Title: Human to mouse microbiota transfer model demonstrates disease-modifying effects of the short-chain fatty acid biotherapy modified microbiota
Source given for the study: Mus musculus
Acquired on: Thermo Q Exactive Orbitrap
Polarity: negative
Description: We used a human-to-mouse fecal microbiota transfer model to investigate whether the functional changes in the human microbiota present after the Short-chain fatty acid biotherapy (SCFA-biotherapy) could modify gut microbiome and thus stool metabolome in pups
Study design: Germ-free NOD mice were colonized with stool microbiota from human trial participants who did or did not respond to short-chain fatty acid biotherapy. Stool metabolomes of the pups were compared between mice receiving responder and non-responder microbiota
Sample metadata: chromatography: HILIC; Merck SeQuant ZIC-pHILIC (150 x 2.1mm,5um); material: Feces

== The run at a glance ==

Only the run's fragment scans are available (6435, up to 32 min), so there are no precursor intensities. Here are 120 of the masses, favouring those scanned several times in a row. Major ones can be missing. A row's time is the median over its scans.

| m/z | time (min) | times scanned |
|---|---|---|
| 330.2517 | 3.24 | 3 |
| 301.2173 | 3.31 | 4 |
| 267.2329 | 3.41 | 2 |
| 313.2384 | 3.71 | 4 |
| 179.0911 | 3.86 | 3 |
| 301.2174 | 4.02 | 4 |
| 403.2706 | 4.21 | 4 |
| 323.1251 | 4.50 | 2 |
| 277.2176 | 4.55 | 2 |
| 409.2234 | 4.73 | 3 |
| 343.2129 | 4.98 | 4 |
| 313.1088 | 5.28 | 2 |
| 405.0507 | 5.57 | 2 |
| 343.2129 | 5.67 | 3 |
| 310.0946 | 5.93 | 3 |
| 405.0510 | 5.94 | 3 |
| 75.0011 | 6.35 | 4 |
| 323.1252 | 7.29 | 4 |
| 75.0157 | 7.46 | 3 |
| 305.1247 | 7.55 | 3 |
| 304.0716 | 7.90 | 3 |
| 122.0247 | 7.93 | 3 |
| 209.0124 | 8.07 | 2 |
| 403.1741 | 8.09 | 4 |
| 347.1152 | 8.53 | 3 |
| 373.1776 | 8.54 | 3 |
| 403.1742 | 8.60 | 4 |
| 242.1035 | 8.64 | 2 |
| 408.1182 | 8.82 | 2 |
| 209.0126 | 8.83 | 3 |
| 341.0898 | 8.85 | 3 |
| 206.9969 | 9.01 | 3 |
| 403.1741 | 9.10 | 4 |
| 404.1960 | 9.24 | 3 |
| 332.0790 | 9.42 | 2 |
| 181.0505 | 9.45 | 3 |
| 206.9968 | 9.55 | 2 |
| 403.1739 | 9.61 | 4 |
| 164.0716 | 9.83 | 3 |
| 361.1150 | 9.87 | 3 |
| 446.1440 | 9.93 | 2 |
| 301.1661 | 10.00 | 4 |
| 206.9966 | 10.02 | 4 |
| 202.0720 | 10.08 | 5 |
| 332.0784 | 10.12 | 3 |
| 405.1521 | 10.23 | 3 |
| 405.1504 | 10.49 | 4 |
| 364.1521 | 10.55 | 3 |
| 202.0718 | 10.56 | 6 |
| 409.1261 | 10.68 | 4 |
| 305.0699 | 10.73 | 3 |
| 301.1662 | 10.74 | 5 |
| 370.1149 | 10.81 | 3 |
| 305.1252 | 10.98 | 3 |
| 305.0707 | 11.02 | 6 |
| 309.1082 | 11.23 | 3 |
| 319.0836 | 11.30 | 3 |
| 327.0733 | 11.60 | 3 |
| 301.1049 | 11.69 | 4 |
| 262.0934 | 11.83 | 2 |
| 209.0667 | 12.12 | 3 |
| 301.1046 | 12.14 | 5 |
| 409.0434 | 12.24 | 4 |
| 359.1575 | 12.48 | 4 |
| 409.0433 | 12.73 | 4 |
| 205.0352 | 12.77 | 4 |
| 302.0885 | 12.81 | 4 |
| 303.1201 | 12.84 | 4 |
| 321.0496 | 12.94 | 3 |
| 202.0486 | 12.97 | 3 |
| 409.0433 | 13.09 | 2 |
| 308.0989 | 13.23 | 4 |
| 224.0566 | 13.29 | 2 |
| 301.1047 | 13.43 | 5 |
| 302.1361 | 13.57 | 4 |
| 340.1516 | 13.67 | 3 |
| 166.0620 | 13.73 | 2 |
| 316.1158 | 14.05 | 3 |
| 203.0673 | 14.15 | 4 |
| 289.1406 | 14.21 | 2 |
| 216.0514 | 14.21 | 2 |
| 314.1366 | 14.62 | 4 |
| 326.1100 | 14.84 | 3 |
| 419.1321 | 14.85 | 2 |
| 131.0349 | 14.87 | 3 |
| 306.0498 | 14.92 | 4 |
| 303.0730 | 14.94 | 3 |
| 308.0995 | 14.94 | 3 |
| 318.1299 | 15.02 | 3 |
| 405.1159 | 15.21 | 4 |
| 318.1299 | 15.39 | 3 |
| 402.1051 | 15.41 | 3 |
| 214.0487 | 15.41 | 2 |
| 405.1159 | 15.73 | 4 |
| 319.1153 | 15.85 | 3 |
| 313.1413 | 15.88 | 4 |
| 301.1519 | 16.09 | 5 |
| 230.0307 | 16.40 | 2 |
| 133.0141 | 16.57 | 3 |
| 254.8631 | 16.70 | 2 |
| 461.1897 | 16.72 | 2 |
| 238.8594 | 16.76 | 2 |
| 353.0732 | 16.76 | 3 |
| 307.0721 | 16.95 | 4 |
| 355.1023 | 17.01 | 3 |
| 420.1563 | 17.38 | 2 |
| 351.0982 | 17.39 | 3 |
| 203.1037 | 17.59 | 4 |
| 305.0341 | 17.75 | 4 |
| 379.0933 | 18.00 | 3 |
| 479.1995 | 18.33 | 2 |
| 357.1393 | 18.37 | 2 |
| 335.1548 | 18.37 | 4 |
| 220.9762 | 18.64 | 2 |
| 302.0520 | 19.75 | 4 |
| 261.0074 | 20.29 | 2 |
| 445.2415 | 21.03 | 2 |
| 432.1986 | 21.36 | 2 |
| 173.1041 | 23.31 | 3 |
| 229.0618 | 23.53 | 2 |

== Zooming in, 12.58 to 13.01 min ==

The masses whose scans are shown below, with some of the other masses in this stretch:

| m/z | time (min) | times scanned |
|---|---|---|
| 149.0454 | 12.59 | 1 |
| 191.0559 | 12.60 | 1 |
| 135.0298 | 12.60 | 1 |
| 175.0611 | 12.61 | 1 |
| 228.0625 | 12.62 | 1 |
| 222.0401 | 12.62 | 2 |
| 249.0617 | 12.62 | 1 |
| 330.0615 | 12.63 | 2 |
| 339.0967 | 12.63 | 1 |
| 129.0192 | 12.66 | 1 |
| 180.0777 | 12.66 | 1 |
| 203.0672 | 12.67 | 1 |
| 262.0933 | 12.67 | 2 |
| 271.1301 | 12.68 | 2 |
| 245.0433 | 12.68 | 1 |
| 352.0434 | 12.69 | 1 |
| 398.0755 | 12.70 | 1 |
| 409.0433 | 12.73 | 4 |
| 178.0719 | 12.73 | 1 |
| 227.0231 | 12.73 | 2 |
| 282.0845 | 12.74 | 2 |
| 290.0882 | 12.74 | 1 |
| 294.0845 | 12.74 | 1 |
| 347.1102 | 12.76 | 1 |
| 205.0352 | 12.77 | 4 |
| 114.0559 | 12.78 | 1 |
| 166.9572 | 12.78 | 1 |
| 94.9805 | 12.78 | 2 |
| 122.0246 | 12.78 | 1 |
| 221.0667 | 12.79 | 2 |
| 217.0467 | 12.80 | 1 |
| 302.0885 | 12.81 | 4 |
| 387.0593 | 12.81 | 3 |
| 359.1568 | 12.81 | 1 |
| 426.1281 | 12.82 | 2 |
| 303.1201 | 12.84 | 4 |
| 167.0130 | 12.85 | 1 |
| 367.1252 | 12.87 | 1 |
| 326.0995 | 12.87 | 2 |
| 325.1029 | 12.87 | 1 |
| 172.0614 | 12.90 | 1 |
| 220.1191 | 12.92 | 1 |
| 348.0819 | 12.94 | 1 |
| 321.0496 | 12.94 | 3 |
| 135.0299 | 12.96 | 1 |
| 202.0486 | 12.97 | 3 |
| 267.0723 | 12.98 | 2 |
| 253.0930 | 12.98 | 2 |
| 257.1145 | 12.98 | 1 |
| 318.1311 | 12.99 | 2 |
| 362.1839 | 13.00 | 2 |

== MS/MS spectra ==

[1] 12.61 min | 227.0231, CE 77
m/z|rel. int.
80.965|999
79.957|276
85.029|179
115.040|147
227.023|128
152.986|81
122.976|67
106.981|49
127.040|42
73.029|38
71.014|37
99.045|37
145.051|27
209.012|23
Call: C6H11O7S-; most likely C6H12O7S as [M-H]-. No structure assigned. (p = 0.98).
Peak formulas, by exact mass:
  80.965 HO3S-
  85.029 C4H5O2-
  106.981 C2H3O3S-
  115.040 C5H7O3-
  122.976 C2H3O4S-
  127.040 C6H7O3-
  152.986 C3H5O5S-
  227.023 C6H11O7S- precursor

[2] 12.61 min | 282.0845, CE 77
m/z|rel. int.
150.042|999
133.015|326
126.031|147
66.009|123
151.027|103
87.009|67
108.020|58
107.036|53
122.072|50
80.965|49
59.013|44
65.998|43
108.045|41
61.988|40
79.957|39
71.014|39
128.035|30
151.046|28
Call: The ion is C10H12N5O5-. (p = 1.00). Class: Purine nucleosides.
Peak formulas, by exact mass:
  59.013 C2H3O2-
  65.998 C3NO-
  87.009 C3H3O3-
  107.036 C4H3N4-
  108.020 C4H2N3O-
  108.045 C6H6NO-
  122.072 C6H8N3-
  126.031 C4H4N3O2-
  150.042 C5H4N5O-
  151.027 C5H3N4O2-

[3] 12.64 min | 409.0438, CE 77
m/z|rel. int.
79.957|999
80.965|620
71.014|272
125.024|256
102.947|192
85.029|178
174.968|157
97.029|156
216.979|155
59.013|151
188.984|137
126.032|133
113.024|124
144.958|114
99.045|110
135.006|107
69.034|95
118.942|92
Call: Best ion formula, uncertain: C12H18NaO12S-. This ion alone may not settle the call. (p = 0.69).
Peak formulas, by exact mass:
  59.013 C2H3O2-
  69.034 C4H5O-
  71.014 C3H3O2-
  80.965 HO3S-
  85.029 C4H5O2-
  97.029 C5H5O2-
  99.045 C5H7O2-
  102.947 NaO3S-
  113.024 C5H5O3-
  125.024 C6H5O3-
  126.032 C6H6O3-•
  135.006 C5H4NaO3-
  144.958 C2H2NaO4S-
  174.968 C3H4NaO5S-
  188.984 C4H6NaO5S-
  216.979 C5H6NaO6S-

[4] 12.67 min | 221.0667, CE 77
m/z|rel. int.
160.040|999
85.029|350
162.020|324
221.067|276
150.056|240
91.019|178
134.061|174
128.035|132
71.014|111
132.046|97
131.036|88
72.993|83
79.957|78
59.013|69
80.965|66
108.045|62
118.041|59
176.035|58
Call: C8H13O7-; most likely C8H14O7 as [M-H]-. No structure assigned. Some main peaks are unassigned, so the spectrum may be mixed.

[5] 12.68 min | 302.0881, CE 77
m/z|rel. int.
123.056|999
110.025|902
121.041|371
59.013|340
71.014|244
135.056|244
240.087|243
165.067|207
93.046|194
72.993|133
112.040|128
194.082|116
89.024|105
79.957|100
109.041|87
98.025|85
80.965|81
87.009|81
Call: Small ions: 123.056 C6H7N2O-, 112.040 C5H6NO2-, 110.025 C5H4NO2-, 109.041 C5H5N2O-, 98.025 C4H4NO2-, 93.046 C5H5N2-, 89.024 C3H5O3-, 87.009 C3H3O3-, 72.993 C2HO3-, 71.014 C3H3O2-, 59.013 C2H3O2-.

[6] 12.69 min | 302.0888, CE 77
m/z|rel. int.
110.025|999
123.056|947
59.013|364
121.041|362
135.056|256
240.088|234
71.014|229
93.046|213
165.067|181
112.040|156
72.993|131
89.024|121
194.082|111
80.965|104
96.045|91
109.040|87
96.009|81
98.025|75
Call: Small ions: 123.056 C6H7N2O-, 112.040 C5H6NO2-, 110.025 C5H4NO2-, 109.040 C5H5N2O-, 98.025 C4H4NO2-, 96.045 C5H6NO-, 96.009 C4H2NO2-, 93.046 C5H5N2-, 89.024 C3H5O3-, 72.993 C2HO3-, 71.014 C3H3O2-, 59.013 C2H3O2-. Candidate ion formulas, none certain: C13H12N5O4-, score 0.19.

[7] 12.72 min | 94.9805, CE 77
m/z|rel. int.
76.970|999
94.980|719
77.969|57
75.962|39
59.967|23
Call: Likely inorganic or metal-containing ion. This scan alone may not settle the call. (p = 0.78)

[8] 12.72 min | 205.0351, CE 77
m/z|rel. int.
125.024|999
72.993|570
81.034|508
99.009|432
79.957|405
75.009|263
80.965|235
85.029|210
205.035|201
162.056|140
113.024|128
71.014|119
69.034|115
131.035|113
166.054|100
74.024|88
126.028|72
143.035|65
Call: C7H9O7-; most likely C7H10O7 as [M-H]-. No structure assigned. (p = 0.96).
Candidates for C7H10O7 [M-H]-, with the chance of each:
  O=C(O)C(O)CC1OC(=O)C(O)C1O, p=14%
  2,6-dihydroxy-4-oxoheptanedioic acid, O=C(CC(O)C(=O)O)CC(O)C(=O)O, p=4%
  other, p=82%
Peak formulas, by exact mass:
  69.034 C4H5O-
  71.014 C3H3O2-
  72.993 C2HO3-
  75.009 C2H3O3-
  81.034 C5H5O-
  85.029 C4H5O2-
  99.009 C4H3O3-
  113.024 C5H5O3-
  125.024 C6H5O3-
  131.035 C5H7O4-
  143.035 C6H7O4-
  205.035 C7H9O7- precursor

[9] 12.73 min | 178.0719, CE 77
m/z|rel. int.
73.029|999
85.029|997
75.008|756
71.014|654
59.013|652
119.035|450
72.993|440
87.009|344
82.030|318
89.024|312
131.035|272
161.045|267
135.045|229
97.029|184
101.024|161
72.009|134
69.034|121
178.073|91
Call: C6H12NO5-; most likely C6H13NO5 as [M-H]-. No structure assigned. (p = 0.92).
Candidates for C6H13NO5 [M-H]-, with the chance of each:
  2,4,5,6-tetrahydroxyhexanamide, NC(=O)C(O)CC(O)C(O)CO, p=17%
  2-amino-5-[(1R)-1,2-dihydroxyethyl]oxolane-3,4-diol, NC1OC(C(O)CO)C(O)C1O, p=5%
  2-[amino(hydroxy)methyl]-5-(hydroxymethyl)oxolane-3,4-diol, NC(O)C1OC(CO)C(O)C1O, p=4%
  2-amino-6-(hydroxymethyl)oxane-3,4,5-triol, NC1OC(CO)C(O)C(O)C1O, p=4%
  2-amino-2-(hydroxymethyl)oxane-3,4,5-triol, NC1(CO)OCC(O)C(O)C1O, p=4%
  other, p=66%
Peak formulas, by exact mass:
  59.013 C2H3O2-
  69.034 C4H5O-
  71.014 C3H3O2-
  72.009 C2H2NO2-
  72.993 C2HO3-
  73.029 C3H5O2-
  75.008 C2H3O3-
  82.030 C4H4NO-
  85.029 C4H5O2-
  87.009 C3H3O3-
  89.024 C3H5O3-
  97.029 C5H5O2-
  101.024 C4H5O3-
  119.035 C4H7O4-
  131.035 C5H7O4-
  161.045 C6H9O5-
  178.073 C6H12NO5- precursor

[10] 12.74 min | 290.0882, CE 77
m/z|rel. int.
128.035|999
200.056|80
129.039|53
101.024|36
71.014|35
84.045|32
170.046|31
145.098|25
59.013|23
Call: C11H16NO8-; most likely C11H17NO8 as [M-H]-. No structure assigned. (p = 0.96). Class: Carboxylic acids and derivatives.
Peak formulas, by exact mass:
  128.035 C5H6NO3-
  200.056 C8H10NO5-

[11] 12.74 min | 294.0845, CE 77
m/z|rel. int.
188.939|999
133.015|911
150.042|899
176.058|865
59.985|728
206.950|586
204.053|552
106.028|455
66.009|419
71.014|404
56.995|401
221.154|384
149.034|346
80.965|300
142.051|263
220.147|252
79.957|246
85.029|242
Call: The ion is C11H12N5O5-. (p = 0.97).
Peak formulas, by exact mass:
  71.014 C3H3O2-
  85.029 C4H5O2-
  106.028 C4H2N4-•
  142.051 C6H8NO3-
  149.034 C5H3N5O-•
  150.042 C5H4N5O-
  176.058 C7H6N5O-
  204.053 C8H6N5O2-

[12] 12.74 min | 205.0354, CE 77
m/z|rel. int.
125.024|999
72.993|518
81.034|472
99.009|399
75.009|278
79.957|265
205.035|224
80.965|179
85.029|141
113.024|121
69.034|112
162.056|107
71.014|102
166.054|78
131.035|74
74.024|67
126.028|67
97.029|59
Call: C7H9O7-; most likely C7H10O7 as [M-H]-. No structure assigned. (p = 0.97).
Candidates for C7H10O7 [M-H]-, with the chance of each:
  O=C(O)C(O)CC1OC(=O)C(O)C1O, p=14%
  2,6-dihydroxy-4-oxoheptanedioic acid, O=C(CC(O)C(=O)O)CC(O)C(=O)O, p=4%
  other, p=82%
Peak formulas, by exact mass:
  69.034 C4H5O-
  71.014 C3H3O2-
  72.993 C2HO3-
  75.009 C2H3O3-
  81.034 C5H5O-
  85.029 C4H5O2-
  97.029 C5H5O2-
  99.009 C4H3O3-
  113.024 C5H5O3-
  125.024 C6H5O3-
  131.035 C5H7O4-
  205.035 C7H9O7- precursor

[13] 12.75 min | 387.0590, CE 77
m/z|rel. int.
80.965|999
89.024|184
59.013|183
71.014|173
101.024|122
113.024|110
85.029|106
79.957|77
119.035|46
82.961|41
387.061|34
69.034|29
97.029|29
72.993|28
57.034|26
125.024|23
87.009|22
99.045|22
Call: C12H19O12S-; most likely C12H20O12S as [M-H]-. No structure assigned. (p = 0.88).
Peak formulas, by exact mass:
  59.013 C2H3O2-
  71.014 C3H3O2-
  80.965 HO3S-
  85.029 C4H5O2-
  89.024 C3H5O3-
  101.024 C4H5O3-
  113.024 C5H5O3-
  119.035 C4H7O4-
  387.061 C12H19O12S- precursor

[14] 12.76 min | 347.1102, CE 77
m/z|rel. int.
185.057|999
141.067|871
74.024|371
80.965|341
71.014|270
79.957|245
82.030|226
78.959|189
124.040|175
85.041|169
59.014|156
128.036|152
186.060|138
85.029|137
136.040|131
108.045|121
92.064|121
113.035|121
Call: Losses from the precursor: C6H10O5 to 185.057. Small ions: 141.067 C6H9N2O2-, 128.036 C5H6NO3-, 124.040 C6H6NO2-, 113.035 C4H5N2O2-, 108.045 C6H6NO-, 85.041 C3H5N2O-, 85.029 C4H5O2-, 82.030 C4H4NO-, 74.024 C2H4NO2-, 71.014 C3H3O2-, 59.014 C2H3O2-. Candidate ion formulas, none certain: C14H23N2O4S2-, score 0.41.

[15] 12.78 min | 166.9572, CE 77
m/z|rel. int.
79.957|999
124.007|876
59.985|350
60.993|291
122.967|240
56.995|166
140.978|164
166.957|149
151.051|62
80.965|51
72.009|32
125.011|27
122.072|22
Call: Likely inorganic or metal-containing ion. (p = 0.80)

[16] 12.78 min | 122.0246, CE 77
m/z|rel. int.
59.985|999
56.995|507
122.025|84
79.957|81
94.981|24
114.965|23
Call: Best ion formula, uncertain: C6H4NO2-. Some main peaks are unassigned, so the spectrum may be mixed.

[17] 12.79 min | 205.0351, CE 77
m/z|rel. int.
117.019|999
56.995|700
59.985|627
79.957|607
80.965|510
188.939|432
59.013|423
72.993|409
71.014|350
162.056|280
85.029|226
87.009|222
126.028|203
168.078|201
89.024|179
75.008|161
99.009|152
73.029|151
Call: The ion is C7H9O7-. (p = 0.98).
Peak formulas, by exact mass:
  59.013 C2H3O2-
  71.014 C3H3O2-
  72.993 C2HO3-
  73.029 C3H5O2-
  75.008 C2H3O3-
  85.029 C4H5O2-
  87.009 C3H3O3-
  89.024 C3H5O3-
  99.009 C4H3O3-
  117.019 C4H5O4-

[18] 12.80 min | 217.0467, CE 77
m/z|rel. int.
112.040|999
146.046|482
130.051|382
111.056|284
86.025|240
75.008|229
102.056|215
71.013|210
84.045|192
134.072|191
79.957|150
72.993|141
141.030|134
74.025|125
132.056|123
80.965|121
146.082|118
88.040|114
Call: Best ion formula, uncertain: C7H9N2O6-. (p = 0.82).
Candidates for C7H10N2O6 [M-H]-, with the chance of each:
  N,N'-dihydroxy-2,6-dioxoheptanediamide, O=C(CCCC(=O)C(=O)NO)C(=O)NO, p=4%
  2-[carbamoyl(formyl)amino]pentanedioic acid, NC(=O)N(C=O)C(CCC(=O)O)C(=O)O, p=4%
  NC(C(=O)O)C1(O)CC(C(=O)O)NC1=O (in silico), p=3%
  other, p=89%
Peak formulas, by exact mass:
  71.013 C3H3O2-
  72.993 C2HO3-
  74.025 C2H4NO2-
  75.008 C2H3O3-
  84.045 C4H6NO-
  86.025 C3H4NO2-
  88.040 C3H6NO2-
  102.056 C4H8NO2-
  111.056 C5H7N2O-
  112.040 C5H6NO2-
  130.051 C5H8NO3-
  141.030 C5H5N2O3-
  146.046 C5H8NO4-

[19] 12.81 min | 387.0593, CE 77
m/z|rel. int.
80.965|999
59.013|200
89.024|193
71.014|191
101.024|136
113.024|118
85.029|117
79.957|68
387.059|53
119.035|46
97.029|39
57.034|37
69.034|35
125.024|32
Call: C12H19O12S-; most likely C12H20O12S as [M-H]-. No structure assigned. (p = 0.88).
Peak formulas, by exact mass:
  59.013 C2H3O2-
  71.014 C3H3O2-
  80.965 HO3S-
  85.029 C4H5O2-
  89.024 C3H5O3-
  101.024 C4H5O3-
  113.024 C5H5O3-
  119.035 C4H7O4-
  387.059 C12H19O12S- precursor

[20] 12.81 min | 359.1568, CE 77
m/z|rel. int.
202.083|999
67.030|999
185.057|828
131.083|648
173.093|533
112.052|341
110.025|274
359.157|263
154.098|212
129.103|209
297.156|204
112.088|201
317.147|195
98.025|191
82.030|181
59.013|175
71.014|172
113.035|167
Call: Losses from the precursor: C2H2O to 317.147. Candidate ion formulas, none certain: C14H23N4O7-, score 0.85. Under C14H23N4O7-: fragments: 317.147 C12H21N4O6-, 297.156 C13H21N4O4-, 202.083 C7H12N3O4-, 185.057 C7H9N2O4-, 173.093 C7H13N2O3-, 154.098 C7H12N3O-, 131.083 C5H11N2O2-, 129.103 C6H13N2O-, 113.035 C4H5N2O2-, 112.088 C5H10N3-, 112.052 C4H6N3O-, 110.025 C5H4NO2-, 98.025 C4H4NO2-, 82.030 C4H4NO-, 71.014 C3H3O2-, 67.030 C3H3N2-, 59.013 C2H3O2-.

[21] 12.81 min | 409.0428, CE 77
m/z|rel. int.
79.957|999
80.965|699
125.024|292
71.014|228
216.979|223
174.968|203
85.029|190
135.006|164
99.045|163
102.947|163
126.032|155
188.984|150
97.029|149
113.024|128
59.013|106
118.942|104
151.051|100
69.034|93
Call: C12H18NaO12S-; most likely C12H20O12S as [M+Na-2H]-. No structure assigned. This ion alone may not settle the call. (p = 0.79).
Peak formulas, by exact mass:
  59.013 C2H3O2-
  69.034 C4H5O-
  71.014 C3H3O2-
  80.965 HO3S-
  85.029 C4H5O2-
  97.029 C5H5O2-
  99.045 C5H7O2-
  102.947 NaO3S-
  113.024 C5H5O3-
  125.024 C6H5O3-
  126.032 C6H6O3-•
  135.006 C5H4NaO3-
  174.968 C3H4NaO5S-
  188.984 C4H6NaO5S-
  216.979 C5H6NaO6S-

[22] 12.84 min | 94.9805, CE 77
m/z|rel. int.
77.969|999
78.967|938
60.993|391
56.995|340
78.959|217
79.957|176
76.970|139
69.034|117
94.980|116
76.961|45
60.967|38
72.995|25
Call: Likely inorganic or metal-containing ion. (p = 0.80)

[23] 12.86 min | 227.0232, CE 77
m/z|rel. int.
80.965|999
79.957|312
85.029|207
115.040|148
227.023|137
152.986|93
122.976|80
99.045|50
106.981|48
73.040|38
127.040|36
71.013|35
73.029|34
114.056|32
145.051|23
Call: C6H11O7S-; most likely C6H12O7S as [M-H]-. No structure assigned. (p = 0.96).
Peak formulas, by exact mass:
  80.965 HO3S-
  85.029 C4H5O2-
  99.045 C5H7O2-
  106.981 C2H3O3S-
  115.040 C5H7O3-
  122.976 C2H3O4S-
  152.986 C3H5O5S-
  227.023 C6H11O7S- precursor

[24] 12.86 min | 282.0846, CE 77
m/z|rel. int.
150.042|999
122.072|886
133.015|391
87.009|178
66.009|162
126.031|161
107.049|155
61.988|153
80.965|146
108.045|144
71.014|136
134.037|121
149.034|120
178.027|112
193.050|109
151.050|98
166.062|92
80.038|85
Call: The ion is C10H12N5O5-. (p = 1.00).
Peak formulas, by exact mass:
  71.014 C3H3O2-
  87.009 C3H3O3-
  107.049 C5H5N3-•
  108.045 C6H6NO-
  122.072 C6H8N3-
  126.031 C4H4N3O2-
  149.034 C5H3N5O-•
  150.042 C5H4N5O-
  151.050 C7H7N2O2-
  166.062 C7H8N3O2-
  193.050 C8H7N3O3-•

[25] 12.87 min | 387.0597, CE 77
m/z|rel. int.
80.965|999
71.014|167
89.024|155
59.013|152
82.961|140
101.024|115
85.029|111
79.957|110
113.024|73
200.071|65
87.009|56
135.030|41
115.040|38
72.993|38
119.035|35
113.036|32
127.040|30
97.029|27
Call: C12H19O12S-; most likely C12H20O12S as [M-H]-. No structure assigned. (p = 0.86).
Peak formulas, by exact mass:
  59.013 C2H3O2-
  71.014 C3H3O2-
  80.965 HO3S-
  85.029 C4H5O2-
  87.009 C3H3O3-
  89.024 C3H5O3-
  101.024 C4H5O3-
  113.024 C5H5O3-
  135.030 C4H7O5-

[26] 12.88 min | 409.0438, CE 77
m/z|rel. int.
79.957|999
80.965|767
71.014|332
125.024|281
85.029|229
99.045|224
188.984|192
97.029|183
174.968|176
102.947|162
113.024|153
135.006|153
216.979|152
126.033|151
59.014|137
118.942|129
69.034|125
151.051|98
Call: Best ion formula, uncertain: C12H18NaO12S-. This ion alone may not settle the call. (p = 0.65).
Peak formulas, by exact mass:
  59.014 C2H3O2-
  69.034 C4H5O-
  71.014 C3H3O2-
  80.965 HO3S-
  85.029 C4H5O2-
  97.029 C5H5O2-
  99.045 C5H7O2-
  102.947 NaO3S-
  113.024 C5H5O3-
  125.024 C6H5O3-
  126.033 C6H6O3-•
  135.006 C5H4NaO3-
  174.968 C3H4NaO5S-
  188.984 C4H6NaO5S-
  216.979 C5H6NaO6S-

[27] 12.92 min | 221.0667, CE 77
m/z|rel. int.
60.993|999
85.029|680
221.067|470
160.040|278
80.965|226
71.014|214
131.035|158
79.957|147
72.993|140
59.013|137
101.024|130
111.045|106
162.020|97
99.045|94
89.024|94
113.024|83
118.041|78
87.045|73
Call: The ion is C8H13O7-. (p = 0.99).
Peak formulas, by exact mass:
  59.013 C2H3O2-
  60.993 CHO3-
  71.014 C3H3O2-
  72.993 C2HO3-
  85.029 C4H5O2-
  87.045 C4H7O2-
  89.024 C3H5O3-
  99.045 C5H7O2-
  101.024 C4H5O3-
  111.045 C6H7O2-
  113.024 C5H5O3-
  131.035 C5H7O4-
  221.067 C8H13O7- precursor

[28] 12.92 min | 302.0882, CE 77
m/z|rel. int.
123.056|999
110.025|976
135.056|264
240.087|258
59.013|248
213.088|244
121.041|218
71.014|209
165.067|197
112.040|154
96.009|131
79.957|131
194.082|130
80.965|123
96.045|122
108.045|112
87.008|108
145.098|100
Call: Small ions: 123.056 C6H7N2O-, 112.040 C5H6NO2-, 110.025 C5H4NO2-, 108.045 C6H6NO-, 96.045 C5H6NO-, 96.009 C4H2NO2-, 87.008 C3H3O3-, 71.014 C3H3O2-, 59.013 C2H3O2-.

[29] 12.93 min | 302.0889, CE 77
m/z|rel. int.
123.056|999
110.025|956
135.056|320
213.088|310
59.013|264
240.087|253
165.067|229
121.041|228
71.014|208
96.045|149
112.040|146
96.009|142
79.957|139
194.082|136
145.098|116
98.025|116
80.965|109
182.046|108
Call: Small ions: 123.056 C6H7N2O-, 112.040 C5H6NO2-, 110.025 C5H4NO2-, 98.025 C4H4NO2-, 96.045 C5H6NO-, 96.009 C4H2NO2-, 71.014 C3H3O2-, 59.013 C2H3O2-. Candidate ion formulas, none certain: C13H12N5O4-, score 0.28.

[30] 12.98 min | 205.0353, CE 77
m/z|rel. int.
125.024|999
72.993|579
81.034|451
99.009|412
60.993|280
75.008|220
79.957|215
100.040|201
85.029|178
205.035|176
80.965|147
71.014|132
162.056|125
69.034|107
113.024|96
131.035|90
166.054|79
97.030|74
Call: C7H9O7-; most likely C7H10O7 as [M-H]-. No structure assigned. (p = 0.95).
Candidates for C7H10O7 [M-H]-, with the chance of each:
  O=C(O)C(O)CC1OC(=O)C(O)C1O, p=14%
  2,6-dihydroxy-4-oxoheptanedioic acid, O=C(CC(O)C(=O)O)CC(O)C(=O)O, p=4%
  other, p=82%
Peak formulas, by exact mass:
  60.993 CHO3-
  69.034 C4H5O-
  71.014 C3H3O2-
  72.993 C2HO3-
  75.008 C2H3O3-
  81.034 C5H5O-
  85.029 C4H5O2-
  97.030 C5H5O2-
  99.009 C4H3O3-
  113.024 C5H5O3-
  125.024 C6H5O3-
  131.035 C5H7O4-
  205.035 C7H9O7- precursor

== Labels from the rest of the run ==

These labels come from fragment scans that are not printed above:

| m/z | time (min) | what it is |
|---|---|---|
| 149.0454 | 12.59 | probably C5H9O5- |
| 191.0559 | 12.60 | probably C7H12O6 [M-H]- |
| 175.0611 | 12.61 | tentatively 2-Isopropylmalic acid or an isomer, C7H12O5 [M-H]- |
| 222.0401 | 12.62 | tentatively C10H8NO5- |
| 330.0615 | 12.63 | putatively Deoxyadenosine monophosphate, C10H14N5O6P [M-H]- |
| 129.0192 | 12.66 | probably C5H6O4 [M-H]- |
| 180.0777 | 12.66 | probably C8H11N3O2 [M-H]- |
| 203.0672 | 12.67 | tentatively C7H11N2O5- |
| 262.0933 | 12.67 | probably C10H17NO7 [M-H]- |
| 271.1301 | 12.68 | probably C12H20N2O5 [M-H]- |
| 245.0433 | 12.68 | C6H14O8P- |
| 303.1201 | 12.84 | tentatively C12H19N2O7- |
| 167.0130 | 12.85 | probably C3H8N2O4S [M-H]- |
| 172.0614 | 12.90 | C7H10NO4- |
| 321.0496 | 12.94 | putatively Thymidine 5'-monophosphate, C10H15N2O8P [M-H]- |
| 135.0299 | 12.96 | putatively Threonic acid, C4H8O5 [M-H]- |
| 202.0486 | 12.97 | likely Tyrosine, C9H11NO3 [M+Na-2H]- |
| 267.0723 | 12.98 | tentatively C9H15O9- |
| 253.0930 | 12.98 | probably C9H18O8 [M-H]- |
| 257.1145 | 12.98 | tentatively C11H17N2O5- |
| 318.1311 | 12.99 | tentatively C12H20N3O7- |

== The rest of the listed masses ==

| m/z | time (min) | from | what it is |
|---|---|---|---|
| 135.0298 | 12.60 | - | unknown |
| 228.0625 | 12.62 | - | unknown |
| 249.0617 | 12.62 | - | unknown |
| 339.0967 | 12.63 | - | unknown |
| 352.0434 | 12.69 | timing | probably [M+Na-2H]- of the molecule that gives 330.0615 (putatively Deoxyadenosine monophosphate) |
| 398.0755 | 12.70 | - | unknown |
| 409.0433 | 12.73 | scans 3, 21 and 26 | probably C12H20O12S [M+Na-2H]- |
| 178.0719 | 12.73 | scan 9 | probably C6H13NO5 [M-H]- |
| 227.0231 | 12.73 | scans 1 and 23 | probably C6H12O7S [M-H]- |
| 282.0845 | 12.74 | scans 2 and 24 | C10H12N5O5- |
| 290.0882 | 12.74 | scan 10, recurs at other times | probably C11H17NO8 [M-H]- (perhaps background, or a peak's tail) |
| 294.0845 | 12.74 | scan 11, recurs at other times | C11H12N5O5- (perhaps background, or a peak's tail) |
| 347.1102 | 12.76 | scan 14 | unknown |
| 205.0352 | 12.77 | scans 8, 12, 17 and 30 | probably C7H10O7 [M-H]- |
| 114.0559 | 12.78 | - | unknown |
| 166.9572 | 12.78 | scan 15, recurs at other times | probably an inorganic or metal-containing ion (perhaps background, or a peak's tail) |
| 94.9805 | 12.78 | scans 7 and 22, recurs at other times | probably an inorganic or metal-containing ion (perhaps background, or a peak's tail) |
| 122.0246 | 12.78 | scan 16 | tentatively C6H4NO2- (the spectrum may be mixed) |
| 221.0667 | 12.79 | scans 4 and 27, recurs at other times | probably C8H14O7 [M-H]- (the spectrum may be mixed) (perhaps background, or a peak's tail) |
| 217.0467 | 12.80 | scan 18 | tentatively C7H9N2O6- |
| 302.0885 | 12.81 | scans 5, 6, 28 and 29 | unknown |
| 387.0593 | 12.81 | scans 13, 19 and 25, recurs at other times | probably C12H20O12S [M-H]- (perhaps background, or a peak's tail) |
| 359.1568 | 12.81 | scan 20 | unknown |
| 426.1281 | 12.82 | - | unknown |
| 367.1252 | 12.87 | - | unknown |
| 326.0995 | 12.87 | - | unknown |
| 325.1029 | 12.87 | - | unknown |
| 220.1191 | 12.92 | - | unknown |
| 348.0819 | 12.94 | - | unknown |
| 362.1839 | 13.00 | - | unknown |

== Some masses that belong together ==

- At 12.63 min, 2 masses probably come from one molecule, putatively Deoxyadenosine monophosphate (C10H14N5O6P): 330.0615 [M-H]- and 352.0434 [M+Na-2H]-.